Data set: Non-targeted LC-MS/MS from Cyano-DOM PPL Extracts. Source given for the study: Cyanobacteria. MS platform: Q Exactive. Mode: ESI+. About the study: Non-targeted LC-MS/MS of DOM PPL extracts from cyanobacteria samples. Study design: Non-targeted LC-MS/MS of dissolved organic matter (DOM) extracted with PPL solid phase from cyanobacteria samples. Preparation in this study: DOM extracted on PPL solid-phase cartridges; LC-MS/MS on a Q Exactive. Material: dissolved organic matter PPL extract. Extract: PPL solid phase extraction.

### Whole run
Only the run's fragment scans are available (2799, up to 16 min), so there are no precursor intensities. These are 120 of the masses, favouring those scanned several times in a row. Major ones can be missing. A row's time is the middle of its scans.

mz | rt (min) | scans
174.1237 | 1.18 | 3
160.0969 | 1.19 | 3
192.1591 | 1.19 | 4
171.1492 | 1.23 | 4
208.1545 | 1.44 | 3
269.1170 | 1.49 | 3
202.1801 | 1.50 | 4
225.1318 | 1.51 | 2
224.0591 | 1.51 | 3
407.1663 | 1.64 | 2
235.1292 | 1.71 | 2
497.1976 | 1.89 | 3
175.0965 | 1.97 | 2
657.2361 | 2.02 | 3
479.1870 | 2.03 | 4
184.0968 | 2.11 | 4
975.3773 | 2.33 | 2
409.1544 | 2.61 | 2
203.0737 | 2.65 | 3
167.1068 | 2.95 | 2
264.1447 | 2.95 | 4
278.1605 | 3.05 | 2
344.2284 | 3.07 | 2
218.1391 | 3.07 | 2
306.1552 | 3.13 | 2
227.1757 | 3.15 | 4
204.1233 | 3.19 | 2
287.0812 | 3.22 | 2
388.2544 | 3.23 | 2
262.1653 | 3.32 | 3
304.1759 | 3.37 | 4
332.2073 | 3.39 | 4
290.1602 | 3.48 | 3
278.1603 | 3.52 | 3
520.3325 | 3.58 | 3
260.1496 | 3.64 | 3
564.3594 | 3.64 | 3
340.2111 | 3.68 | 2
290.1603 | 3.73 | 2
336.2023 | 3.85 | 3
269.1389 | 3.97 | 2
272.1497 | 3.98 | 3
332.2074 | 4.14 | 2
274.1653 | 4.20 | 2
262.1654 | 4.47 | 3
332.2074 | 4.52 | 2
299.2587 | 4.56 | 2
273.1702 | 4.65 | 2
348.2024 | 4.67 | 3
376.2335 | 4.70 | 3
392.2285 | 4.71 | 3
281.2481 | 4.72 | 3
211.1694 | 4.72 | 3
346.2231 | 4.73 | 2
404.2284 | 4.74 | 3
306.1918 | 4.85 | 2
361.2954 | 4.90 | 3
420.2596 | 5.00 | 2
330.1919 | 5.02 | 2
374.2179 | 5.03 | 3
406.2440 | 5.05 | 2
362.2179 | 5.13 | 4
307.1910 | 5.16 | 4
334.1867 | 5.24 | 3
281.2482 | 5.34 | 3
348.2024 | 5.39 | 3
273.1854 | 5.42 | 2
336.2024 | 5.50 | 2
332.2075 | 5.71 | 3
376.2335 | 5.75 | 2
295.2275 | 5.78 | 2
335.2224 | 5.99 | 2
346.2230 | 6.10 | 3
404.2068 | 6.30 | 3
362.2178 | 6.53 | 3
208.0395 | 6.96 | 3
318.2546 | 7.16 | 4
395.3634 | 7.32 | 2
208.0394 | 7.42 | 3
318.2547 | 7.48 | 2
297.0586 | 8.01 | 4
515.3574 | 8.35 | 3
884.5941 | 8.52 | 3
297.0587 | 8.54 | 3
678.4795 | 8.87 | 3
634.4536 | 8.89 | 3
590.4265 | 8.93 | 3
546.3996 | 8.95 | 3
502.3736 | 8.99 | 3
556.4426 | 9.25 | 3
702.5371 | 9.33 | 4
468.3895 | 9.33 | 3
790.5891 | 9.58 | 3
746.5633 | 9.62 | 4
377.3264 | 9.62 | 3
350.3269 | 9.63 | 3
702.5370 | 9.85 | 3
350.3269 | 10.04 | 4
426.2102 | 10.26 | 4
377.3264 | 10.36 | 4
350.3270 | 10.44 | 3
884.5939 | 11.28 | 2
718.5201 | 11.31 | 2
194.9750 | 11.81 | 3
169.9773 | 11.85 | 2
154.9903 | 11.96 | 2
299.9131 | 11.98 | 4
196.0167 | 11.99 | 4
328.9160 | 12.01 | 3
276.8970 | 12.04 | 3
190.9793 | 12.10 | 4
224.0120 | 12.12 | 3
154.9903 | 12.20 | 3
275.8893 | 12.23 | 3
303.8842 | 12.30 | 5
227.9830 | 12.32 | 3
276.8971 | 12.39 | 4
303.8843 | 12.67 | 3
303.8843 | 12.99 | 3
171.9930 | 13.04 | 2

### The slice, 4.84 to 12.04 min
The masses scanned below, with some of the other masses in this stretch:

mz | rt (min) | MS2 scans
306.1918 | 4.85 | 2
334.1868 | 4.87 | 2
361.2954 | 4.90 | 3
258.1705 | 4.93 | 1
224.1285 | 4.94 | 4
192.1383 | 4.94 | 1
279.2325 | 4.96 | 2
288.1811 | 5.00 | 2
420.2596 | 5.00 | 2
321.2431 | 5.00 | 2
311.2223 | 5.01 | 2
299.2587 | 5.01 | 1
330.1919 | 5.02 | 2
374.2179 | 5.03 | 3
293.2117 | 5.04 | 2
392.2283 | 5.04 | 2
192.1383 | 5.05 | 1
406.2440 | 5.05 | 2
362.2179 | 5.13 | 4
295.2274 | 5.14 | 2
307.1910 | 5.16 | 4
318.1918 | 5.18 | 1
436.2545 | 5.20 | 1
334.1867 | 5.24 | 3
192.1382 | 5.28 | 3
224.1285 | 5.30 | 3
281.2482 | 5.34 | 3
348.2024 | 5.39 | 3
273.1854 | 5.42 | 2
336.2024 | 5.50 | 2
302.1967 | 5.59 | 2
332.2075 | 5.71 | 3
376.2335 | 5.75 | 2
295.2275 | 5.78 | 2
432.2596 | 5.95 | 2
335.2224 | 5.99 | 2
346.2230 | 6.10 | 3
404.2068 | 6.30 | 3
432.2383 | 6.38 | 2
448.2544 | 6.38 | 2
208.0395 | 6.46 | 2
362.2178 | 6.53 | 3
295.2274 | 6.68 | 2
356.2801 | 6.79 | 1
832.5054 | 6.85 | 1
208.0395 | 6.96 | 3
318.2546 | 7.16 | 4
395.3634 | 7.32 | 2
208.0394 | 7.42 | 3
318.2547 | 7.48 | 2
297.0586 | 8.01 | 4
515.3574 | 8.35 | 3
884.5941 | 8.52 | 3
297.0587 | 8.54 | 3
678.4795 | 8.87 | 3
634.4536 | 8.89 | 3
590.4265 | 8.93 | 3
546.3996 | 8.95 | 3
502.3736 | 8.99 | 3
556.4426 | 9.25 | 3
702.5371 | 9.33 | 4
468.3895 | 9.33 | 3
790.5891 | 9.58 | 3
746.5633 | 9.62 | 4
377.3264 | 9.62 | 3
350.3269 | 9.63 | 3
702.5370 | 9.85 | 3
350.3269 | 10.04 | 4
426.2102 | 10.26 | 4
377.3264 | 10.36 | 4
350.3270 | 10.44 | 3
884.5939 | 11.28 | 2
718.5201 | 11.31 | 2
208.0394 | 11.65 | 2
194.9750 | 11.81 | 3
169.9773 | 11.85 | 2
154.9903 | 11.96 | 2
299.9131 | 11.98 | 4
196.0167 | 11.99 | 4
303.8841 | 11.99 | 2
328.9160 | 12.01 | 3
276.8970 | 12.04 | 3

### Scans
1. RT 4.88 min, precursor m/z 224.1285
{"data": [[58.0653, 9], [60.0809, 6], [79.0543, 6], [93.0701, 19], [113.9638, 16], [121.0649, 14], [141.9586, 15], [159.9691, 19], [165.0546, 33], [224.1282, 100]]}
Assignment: Composition C12H18NO3+; not identified further. Confidence 1.00.
Annotated peaks: 58.0653: C3H8N+; 60.0809: C3H10N+; 79.0543: C6H7+; 93.0701: C7H9+; 121.0649: C8H9O+; 165.0546: C9H9O3+; 224.1282: C12H18NO3+ precursor

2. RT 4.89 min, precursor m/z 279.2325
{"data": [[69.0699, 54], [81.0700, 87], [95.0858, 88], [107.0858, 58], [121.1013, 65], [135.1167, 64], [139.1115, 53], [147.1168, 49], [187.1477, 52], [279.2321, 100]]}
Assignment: Composition C18H31O2+; not identified further. A better scan would help confirm this. Confidence 0.98.
Annotated peaks: 69.0699: C5H9+; 81.0700: C6H9+; 95.0858: C7H11+; 107.0858: C8H11+; 121.1013: C9H13+; 135.1167: C10H15+; 139.1115: C9H15O+; 147.1168: C11H15+; 279.2321: C18H31O2+ precursor

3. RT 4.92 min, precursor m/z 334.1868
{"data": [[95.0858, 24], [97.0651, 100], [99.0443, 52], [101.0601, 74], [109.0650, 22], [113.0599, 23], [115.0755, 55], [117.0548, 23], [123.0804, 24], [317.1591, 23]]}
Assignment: Composition C15H28NO7+; not identified further. Confidence 0.98.
Annotated peaks: 95.0858: C7H11+; 97.0651: C6H9O+; 99.0443: C5H7O2+; 101.0601: C5H9O2+; 109.0650: C7H9O+; 113.0599: C6H9O2+; 115.0755: C6H11O2+; 117.0548: C5H9O3+; 123.0804: C8H11O+; 317.1591: C15H25O7+

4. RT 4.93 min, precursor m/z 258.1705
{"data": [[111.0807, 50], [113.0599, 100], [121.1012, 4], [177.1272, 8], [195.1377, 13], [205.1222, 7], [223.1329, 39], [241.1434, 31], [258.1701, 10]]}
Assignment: Composition C13H24NO4+; not identified further. Confidence 1.00.
Annotated peaks: 111.0807: C7H11O+; 113.0599: C6H9O2+; 177.1272: C12H17O+; 195.1377: C12H19O2+; 205.1222: C13H17O2+; 223.1329: C13H19O3+; 241.1434: C13H21O4+; 258.1701: C13H24NO4+ precursor

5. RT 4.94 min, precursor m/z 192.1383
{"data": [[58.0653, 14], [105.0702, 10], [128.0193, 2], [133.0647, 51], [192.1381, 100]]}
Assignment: Composition C12H18NO+; not identified further. Confidence 0.91.
Annotated peaks: 58.0653: C3H8N+; 105.0702: C8H9+; 133.0647: C9H9O+; 192.1381: C12H18NO+ precursor

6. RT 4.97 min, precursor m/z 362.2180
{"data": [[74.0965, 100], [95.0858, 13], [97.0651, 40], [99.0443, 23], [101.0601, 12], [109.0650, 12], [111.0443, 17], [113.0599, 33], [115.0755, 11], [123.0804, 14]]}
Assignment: Composition C17H32NO7+; not identified further. Confidence 0.98.
Annotated peaks: 95.0858: C7H11+; 97.0651: C6H9O+; 99.0443: C5H7O2+; 101.0601: C5H9O2+; 109.0650: C7H9O+; 111.0443: C6H7O2+; 113.0599: C6H9O2+; 115.0755: C6H11O2+; 123.0804: C8H11O+

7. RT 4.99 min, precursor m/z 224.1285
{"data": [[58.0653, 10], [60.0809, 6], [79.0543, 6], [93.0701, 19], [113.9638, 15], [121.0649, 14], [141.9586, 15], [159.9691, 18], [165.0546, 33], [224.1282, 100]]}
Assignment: Composition C12H18NO3+; not identified further. Confidence 1.00.
Annotated peaks: 58.0653: C3H8N+; 60.0809: C3H10N+; 79.0543: C6H7+; 93.0701: C7H9+; 121.0649: C8H9O+; 165.0546: C9H9O3+; 224.1282: C12H18NO3+ precursor

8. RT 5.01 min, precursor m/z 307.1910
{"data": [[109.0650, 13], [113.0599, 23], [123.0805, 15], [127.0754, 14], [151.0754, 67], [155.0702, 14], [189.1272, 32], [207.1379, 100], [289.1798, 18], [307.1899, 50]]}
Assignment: Composition C18H27O4+; not identified further. Confidence 0.96.
Annotated peaks: 109.0650: C7H9O+; 113.0599: C6H9O2+; 123.0805: C8H11O+; 127.0754: C7H11O2+; 151.0754: C9H11O2+; 155.0702: C8H11O3+; 189.1272: C13H17O+; 207.1379: C13H19O2+; 289.1798: C18H25O3+; 307.1899: C18H27O4+ precursor

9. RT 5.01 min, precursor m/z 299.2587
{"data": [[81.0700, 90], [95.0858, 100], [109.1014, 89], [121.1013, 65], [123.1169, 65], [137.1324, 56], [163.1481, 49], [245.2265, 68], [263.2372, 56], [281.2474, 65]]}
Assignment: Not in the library, but it fragments like FA 18:2 offset by +18.0106 = +H2O. Ion formula C18H35O3+. The scaffold is a hypothesis.
Annotated peaks: 81.0700: C6H9+; 95.0858: C7H11+; 109.1014: C8H13+; 121.1013: C9H13+; 123.1169: C9H15+; 137.1324: C10H17+; 163.1481: C12H19+; 245.2265: C18H29+; 263.2372: C18H31O+; 281.2474: C18H33O2+

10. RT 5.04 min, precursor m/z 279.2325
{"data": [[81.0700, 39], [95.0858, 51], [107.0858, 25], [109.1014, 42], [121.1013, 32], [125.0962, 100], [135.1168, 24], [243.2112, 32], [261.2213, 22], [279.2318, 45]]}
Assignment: C18H31O2+; most likely C18H30O2 as [M+H]+. No structure assigned. Confidence 0.84.
Annotated peaks: 81.0700: C6H9+; 95.0858: C7H11+; 107.0858: C8H11+; 109.1014: C8H13+; 121.1013: C9H13+; 125.0962: C8H13O+; 135.1168: C10H15+; 243.2112: C18H27+; 261.2213: C18H29O+; 279.2318: C18H31O2+ precursor
Chance of each structure for C18H30O2 [M+H]+: 4% CC(=O)C1CC2C(C)(CCC3C(C)(C)CCCC32C)O1; 4% CC(=O)C=CC1C(C)(O)CCC2C(C)(C)CCCC21C; 4% CC12CCC3C(CCC4C(C)(C)CCCC43C)(CO1)O2; 3% CC1=CCC2C(C)(CC(O)C3C(C)(C)CCCC32C)O1; 85% something else

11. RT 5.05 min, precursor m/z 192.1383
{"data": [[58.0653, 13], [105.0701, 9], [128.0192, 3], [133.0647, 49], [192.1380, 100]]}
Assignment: Composition C12H18NO+; not identified further. Confidence 0.91.
Annotated peaks: 58.0653: C3H8N+; 105.0701: C8H9+; 133.0647: C9H9O+; 192.1380: C12H18NO+ precursor

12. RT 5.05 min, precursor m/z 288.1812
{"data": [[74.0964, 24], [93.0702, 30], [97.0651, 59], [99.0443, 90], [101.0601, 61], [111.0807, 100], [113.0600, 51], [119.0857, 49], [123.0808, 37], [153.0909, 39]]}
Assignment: Composition C14H26NO5+; not identified further. Confidence 0.96.
Annotated peaks: 93.0702: C7H9+; 97.0651: C6H9O+; 99.0443: C5H7O2+; 101.0601: C5H9O2+; 111.0807: C7H11O+; 113.0600: C6H9O2+; 119.0857: C9H11+; 123.0808: C8H11O+; 153.0909: C9H13O2+

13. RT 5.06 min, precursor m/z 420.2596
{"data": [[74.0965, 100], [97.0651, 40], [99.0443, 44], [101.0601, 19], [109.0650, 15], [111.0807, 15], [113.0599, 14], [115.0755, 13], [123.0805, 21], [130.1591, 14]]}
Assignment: Composition C20H38NO8+; not identified further. Confidence 0.93.
Annotated peaks: 97.0651: C6H9O+; 99.0443: C5H7O2+; 101.0601: C5H9O2+; 109.0650: C7H9O+; 111.0807: C7H11O+; 113.0599: C6H9O2+; 115.0755: C6H11O2+; 123.0805: C8H11O+

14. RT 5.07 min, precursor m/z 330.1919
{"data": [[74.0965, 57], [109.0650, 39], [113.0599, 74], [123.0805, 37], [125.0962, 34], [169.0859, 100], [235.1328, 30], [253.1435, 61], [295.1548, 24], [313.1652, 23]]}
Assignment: Composition C16H28NO6+; not identified further. Confidence 1.00.
Annotated peaks: 109.0650: C7H9O+; 113.0599: C6H9O2+; 123.0805: C8H11O+; 125.0962: C8H13O+; 169.0859: C9H13O3+; 235.1328: C14H19O3+; 253.1435: C14H21O4+; 295.1548: C16H23O5+; 313.1652: C16H25O6+

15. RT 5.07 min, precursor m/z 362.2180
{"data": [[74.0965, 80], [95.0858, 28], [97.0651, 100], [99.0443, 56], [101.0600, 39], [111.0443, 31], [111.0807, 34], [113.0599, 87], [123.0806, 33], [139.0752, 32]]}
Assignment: Composition C17H32NO7+; not identified further. Confidence 0.98.
Annotated peaks: 95.0858: C7H11+; 97.0651: C6H9O+; 99.0443: C5H7O2+; 101.0600: C5H9O2+; 111.0443: C6H7O2+; 111.0807: C7H11O+; 113.0599: C6H9O2+; 123.0806: C8H11O+; 139.0752: C8H11O2+

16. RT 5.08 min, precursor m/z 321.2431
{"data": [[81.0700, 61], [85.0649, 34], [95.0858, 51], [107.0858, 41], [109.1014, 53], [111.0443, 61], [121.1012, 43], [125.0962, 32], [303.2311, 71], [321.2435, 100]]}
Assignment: Composition C20H33O3+; not identified further. Confidence 1.00.
Annotated peaks: 81.0700: C6H9+; 85.0649: C5H9O+; 95.0858: C7H11+; 107.0858: C8H11+; 109.1014: C8H13+; 111.0443: C6H7O2+; 121.1012: C9H13+; 125.0962: C8H13O+; 303.2311: C20H31O2+; 321.2435: C20H33O3+ precursor

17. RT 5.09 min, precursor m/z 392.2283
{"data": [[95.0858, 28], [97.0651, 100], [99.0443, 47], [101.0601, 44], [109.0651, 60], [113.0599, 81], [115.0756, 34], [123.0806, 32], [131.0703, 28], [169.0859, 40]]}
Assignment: C18H34NO8+; most likely C18H30O8 as [M+NH4]+. No structure assigned. Confidence 0.96.
Annotated peaks: 95.0858: C7H11+; 97.0651: C6H9O+; 99.0443: C5H7O2+; 101.0601: C5H9O2+; 109.0651: C7H9O+; 113.0599: C6H9O2+; 115.0756: C6H11O2+; 123.0806: C8H11O+; 131.0703: C6H11O3+; 169.0859: C9H13O3+
Chance of each structure for C18H30O8 [M+NH4]+: 7% CC(OCC1CO1)C(OCC1CO1)C(OCC1CO1)C(C)OCC1CO1; 4% C(OCC(COCC1CO1)C(COCC1CO1)COCC1CO1)C1CO1; 89% something else

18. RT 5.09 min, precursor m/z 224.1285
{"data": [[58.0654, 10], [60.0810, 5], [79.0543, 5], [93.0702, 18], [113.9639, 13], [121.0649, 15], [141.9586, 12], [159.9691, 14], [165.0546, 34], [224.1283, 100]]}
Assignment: Composition C12H18NO3+; not identified further. Confidence 1.00.
Annotated peaks: 58.0654: C3H8N+; 60.0810: C3H10N+; 79.0543: C6H7+; 93.0702: C7H9+; 121.0649: C8H9O+; 165.0546: C9H9O3+; 224.1283: C12H18NO3+ precursor

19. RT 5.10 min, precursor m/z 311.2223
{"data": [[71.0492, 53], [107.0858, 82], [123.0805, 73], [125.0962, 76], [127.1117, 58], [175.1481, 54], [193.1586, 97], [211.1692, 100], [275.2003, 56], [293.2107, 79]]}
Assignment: Composition C18H31O4+; not identified further. Confidence 0.99.
Annotated peaks: 71.0492: C4H7O+; 107.0858: C8H11+; 123.0805: C8H11O+; 125.0962: C8H13O+; 127.1117: C8H15O+; 175.1481: C13H19+; 193.1586: C13H21O+; 211.1692: C13H23O2+; 275.2003: C18H27O2+; 293.2107: C18H29O3+

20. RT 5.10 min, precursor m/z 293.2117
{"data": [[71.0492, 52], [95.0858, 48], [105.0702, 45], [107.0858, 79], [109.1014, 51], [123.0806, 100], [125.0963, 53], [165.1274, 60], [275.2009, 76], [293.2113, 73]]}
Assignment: Composition C18H29O3+; not identified further. Confidence 1.00.
Annotated peaks: 71.0492: C4H7O+; 95.0858: C7H11+; 105.0702: C8H9+; 107.0858: C8H11+; 109.1014: C8H13+; 123.0806: C8H11O+; 125.0963: C8H13O+; 165.1274: C11H17O+; 275.2009: C18H27O2+; 293.2113: C18H29O3+ precursor

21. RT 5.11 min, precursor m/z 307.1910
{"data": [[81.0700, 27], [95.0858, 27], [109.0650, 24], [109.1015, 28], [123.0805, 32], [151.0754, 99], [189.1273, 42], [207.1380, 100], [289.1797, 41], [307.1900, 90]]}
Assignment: Composition C18H27O4+; not identified further. Confidence 0.96.
Annotated peaks: 81.0700: C6H9+; 95.0858: C7H11+; 109.0650: C7H9O+; 109.1015: C8H13+; 123.0805: C8H11O+; 151.0754: C9H11O2+; 189.1273: C13H17O+; 207.1380: C13H19O2+; 289.1797: C18H25O3+; 307.1900: C18H27O4+ precursor

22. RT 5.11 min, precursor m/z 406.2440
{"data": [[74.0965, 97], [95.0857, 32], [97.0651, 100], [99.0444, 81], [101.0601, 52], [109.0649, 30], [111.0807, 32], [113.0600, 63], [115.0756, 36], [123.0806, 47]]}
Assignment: Composition C19H36NO8+; not identified further. Confidence 0.91.
Annotated peaks: 95.0857: C7H11+; 97.0651: C6H9O+; 99.0444: C5H7O2+; 101.0601: C5H9O2+; 109.0649: C7H9O+; 111.0807: C7H11O+; 113.0600: C6H9O2+; 115.0756: C6H11O2+; 123.0806: C8H11O+

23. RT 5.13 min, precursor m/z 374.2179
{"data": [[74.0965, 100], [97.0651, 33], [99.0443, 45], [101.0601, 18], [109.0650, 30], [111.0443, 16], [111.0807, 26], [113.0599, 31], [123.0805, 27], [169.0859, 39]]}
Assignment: Composition C18H32NO7+; not identified further. Confidence 0.93.
Annotated peaks: 97.0651: C6H9O+; 99.0443: C5H7O2+; 101.0601: C5H9O2+; 109.0650: C7H9O+; 111.0443: C6H7O2+; 111.0807: C7H11O+; 113.0599: C6H9O2+; 123.0805: C8H11O+; 169.0859: C9H13O3+

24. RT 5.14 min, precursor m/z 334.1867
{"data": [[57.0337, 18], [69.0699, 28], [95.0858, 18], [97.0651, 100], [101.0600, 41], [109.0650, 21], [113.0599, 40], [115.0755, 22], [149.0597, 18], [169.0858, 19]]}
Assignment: C15H28NO7+; most likely C15H24O7 as [M+NH4]+. No structure assigned. Confidence 0.91.
Annotated peaks: 57.0337: C3H5O+; 69.0699: C5H9+; 95.0858: C7H11+; 97.0651: C6H9O+; 101.0600: C5H9O2+; 109.0650: C7H9O+; 113.0599: C6H9O2+; 115.0755: C6H11O2+; 149.0597: C9H9O2+; 169.0858: C9H13O3+
Chance of each structure for C15H24O7 [M+NH4]+: 11% CC1(C)OCC(C2OC(C)(C)OC2C2OC(C)(C)OC2=O)O1; 89% something else

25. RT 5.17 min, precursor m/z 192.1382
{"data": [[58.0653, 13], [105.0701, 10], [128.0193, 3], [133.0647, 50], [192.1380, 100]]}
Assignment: Composition C12H18NO+; not identified further. Confidence 0.91.
Annotated peaks: 58.0653: C3H8N+; 105.0701: C8H9+; 133.0647: C9H9O+; 192.1380: C12H18NO+ precursor

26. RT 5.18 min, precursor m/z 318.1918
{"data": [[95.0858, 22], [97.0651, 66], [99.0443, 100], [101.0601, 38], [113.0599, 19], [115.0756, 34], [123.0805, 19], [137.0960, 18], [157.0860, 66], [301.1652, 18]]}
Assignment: Composition C15H28NO6+; not identified further. Confidence 0.98.
Annotated peaks: 95.0858: C7H11+; 97.0651: C6H9O+; 99.0443: C5H7O2+; 101.0601: C5H9O2+; 113.0599: C6H9O2+; 115.0756: C6H11O2+; 123.0805: C8H11O+; 137.0960: C9H13O+; 157.0860: C8H13O3+; 301.1652: C15H25O6+

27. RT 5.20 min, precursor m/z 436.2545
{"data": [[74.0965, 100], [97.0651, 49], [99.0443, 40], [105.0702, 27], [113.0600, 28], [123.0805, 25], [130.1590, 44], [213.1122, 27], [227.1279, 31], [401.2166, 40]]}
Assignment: Tentative composition C20H38NO9+. Confidence 0.58.
Annotated peaks: 74.0965: C4H12N+; 97.0651: C6H9O+; 99.0443: C5H7O2+; 105.0702: C8H9+; 113.0600: C6H9O2+; 123.0805: C8H11O+; 130.1590: C8H20N+; 213.1122: C11H17O4+; 227.1279: C12H19O4+; 401.2166: C20H33O8+

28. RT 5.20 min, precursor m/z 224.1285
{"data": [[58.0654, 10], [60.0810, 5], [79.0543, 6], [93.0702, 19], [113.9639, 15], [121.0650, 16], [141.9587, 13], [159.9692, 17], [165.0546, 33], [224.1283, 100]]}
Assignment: Composition C12H18NO3+; not identified further. Confidence 1.00.
Annotated peaks: 58.0654: C3H8N+; 60.0810: C3H10N+; 79.0543: C6H7+; 93.0702: C7H9+; 121.0650: C8H9O+; 165.0546: C9H9O3+; 224.1283: C12H18NO3+ precursor

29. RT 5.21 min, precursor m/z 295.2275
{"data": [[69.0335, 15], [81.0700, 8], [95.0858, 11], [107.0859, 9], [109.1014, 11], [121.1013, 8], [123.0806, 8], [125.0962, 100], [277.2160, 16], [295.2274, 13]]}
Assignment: Composition C18H31O3+; not identified further. Confidence 1.00.
Annotated peaks: 69.0335: C4H5O+; 81.0700: C6H9+; 95.0858: C7H11+; 107.0859: C8H11+; 109.1014: C8H13+; 121.1013: C9H13+; 123.0806: C8H11O+; 125.0962: C8H13O+; 277.2160: C18H29O2+; 295.2274: C18H31O3+ precursor

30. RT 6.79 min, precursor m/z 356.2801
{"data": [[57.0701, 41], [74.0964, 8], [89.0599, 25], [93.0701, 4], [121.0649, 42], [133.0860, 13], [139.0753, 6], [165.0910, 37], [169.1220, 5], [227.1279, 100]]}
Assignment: [M+NH4]+ of C20H34O4, probably CC(C)(C)CC(C)(C)c1ccc(OCCOCCOCCO)cc1. Confidence 0.72.
Annotated peaks: 57.0701: C4H9+ (*C(C)(C)C); 93.0701: C7H9+; 121.0649: C8H9O+; 139.0753: C8H11O2+; 165.0910: C10H13O2+; 169.1220: C10H17O2+; 227.1279: C12H19O4+ (*c1ccc(OCCOCCOCCO)cc1)
Chance of each structure for C20H34O4 [M+NH4]+: 72% CC(C)(C)CC(C)(C)c1ccc(OCCOCCOCCO)cc1; 28% something else

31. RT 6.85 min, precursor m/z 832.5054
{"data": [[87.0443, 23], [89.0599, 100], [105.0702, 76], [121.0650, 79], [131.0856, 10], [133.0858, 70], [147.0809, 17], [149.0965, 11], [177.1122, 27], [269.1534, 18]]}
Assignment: C42H74NO15+; most likely C42H70O15 as [M+NH4]+. No structure assigned. Confidence 0.82.
Annotated peaks: 87.0443: C4H7O2+; 89.0599: C4H9O2+; 105.0702: C8H9+; 121.0650: C8H9O+; 131.0856: C10H11+; 133.0858: C6H13O3+; 147.0809: C10H11O+; 149.0965: C10H13O+; 177.1122: C8H17O4+; 269.1534: C18H21O2+

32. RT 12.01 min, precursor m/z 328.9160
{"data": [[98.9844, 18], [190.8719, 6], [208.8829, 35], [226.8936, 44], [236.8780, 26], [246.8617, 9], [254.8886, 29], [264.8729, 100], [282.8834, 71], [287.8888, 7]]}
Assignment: Likely inorganic or metal-containing ion. Confidence 0.80.

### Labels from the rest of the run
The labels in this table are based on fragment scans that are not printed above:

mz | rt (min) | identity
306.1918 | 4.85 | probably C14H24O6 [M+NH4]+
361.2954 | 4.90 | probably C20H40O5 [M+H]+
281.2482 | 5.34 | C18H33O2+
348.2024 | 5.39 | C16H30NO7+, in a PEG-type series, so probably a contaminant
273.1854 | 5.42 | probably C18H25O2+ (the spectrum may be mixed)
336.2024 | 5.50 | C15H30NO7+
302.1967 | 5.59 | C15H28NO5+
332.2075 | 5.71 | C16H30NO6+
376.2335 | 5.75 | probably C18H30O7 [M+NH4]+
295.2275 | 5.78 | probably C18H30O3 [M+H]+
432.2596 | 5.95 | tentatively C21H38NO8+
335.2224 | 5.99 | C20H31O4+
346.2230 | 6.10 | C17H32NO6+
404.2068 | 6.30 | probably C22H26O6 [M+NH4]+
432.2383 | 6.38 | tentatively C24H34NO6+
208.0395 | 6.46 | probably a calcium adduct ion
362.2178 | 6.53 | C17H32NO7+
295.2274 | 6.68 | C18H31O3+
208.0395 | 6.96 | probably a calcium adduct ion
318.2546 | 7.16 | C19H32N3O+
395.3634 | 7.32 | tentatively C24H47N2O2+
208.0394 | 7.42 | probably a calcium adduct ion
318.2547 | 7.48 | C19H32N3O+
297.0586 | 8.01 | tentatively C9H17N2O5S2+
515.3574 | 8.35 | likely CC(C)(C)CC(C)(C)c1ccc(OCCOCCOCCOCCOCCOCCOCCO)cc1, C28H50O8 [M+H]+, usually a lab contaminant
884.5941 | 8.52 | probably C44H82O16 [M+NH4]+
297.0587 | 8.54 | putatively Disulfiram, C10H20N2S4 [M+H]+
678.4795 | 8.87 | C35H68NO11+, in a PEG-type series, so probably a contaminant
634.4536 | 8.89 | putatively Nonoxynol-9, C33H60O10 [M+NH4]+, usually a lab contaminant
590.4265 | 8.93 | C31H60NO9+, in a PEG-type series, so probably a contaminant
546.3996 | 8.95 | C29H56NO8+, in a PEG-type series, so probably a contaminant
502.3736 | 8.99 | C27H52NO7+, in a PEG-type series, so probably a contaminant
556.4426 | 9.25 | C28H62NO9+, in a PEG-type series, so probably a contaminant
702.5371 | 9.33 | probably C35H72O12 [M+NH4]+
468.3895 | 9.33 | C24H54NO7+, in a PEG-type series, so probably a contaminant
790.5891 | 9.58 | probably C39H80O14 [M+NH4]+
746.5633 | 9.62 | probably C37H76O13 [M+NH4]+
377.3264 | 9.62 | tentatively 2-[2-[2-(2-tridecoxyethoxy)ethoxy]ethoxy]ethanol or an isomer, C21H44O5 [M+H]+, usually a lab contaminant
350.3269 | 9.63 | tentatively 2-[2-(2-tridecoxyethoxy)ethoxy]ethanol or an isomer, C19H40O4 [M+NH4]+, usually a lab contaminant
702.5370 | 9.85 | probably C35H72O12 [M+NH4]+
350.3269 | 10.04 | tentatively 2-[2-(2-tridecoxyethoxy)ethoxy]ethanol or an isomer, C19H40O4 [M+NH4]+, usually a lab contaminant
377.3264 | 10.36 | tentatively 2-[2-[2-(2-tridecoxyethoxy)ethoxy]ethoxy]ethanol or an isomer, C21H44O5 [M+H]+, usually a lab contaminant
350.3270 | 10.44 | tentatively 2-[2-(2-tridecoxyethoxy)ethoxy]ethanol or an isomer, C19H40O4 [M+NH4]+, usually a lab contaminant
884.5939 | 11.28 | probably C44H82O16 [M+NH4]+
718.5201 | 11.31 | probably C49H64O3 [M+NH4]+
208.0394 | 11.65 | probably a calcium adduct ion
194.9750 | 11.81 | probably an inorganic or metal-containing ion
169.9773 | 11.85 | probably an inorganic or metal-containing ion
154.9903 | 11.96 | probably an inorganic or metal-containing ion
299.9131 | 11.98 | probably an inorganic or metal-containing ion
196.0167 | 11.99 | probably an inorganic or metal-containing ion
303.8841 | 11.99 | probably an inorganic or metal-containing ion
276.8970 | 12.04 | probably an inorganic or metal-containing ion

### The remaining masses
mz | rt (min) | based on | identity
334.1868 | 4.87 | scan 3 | C15H28NO7+
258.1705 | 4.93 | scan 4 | C13H24NO4+
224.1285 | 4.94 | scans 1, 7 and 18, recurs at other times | C12H18NO3+ (perhaps background, or a peak's tail)
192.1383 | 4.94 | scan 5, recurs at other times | C12H18NO+ (perhaps background, or a peak's tail)
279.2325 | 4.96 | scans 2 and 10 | probably C18H30O2 [M+H]+
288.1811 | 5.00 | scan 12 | C14H26NO5+
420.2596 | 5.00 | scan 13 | C20H38NO8+
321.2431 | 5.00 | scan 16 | C20H33O3+
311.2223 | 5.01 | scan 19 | C18H31O4+
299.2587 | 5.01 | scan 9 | C18H35O3+
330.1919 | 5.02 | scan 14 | C16H28NO6+
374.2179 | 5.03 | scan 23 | C18H32NO7+
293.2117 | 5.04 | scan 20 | C18H29O3+
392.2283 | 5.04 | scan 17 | probably C18H30O8 [M+NH4]+, in a PEG-type series, so probably a contaminant
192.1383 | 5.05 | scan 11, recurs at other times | C12H18NO+ (perhaps background, or a peak's tail)
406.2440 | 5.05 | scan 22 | C19H36NO8+
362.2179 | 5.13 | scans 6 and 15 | C17H32NO7+
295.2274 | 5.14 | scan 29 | C18H31O3+
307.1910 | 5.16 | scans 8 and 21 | C18H27O4+
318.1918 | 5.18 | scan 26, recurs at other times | C15H28NO6+ (perhaps background, or a peak's tail)
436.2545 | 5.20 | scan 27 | tentatively C20H38NO9+, in a PEG-type series, so probably a contaminant
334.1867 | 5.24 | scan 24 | probably C15H24O7 [M+NH4]+
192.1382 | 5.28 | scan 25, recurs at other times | C12H18NO+ (perhaps background, or a peak's tail)
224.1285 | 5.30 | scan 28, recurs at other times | C12H18NO3+ (perhaps background, or a peak's tail)
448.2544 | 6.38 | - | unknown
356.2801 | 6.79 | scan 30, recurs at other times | likely CC(C)(C)CC(C)(C)c1ccc(OCCOCCOCCO)cc1, C20H34O4 [M+NH4]+, usually a lab contaminant (perhaps background, or a peak's tail)
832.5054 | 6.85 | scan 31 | probably C42H70O15 [M+NH4]+
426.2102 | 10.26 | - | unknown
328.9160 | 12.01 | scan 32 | probably an inorganic or metal-containing ion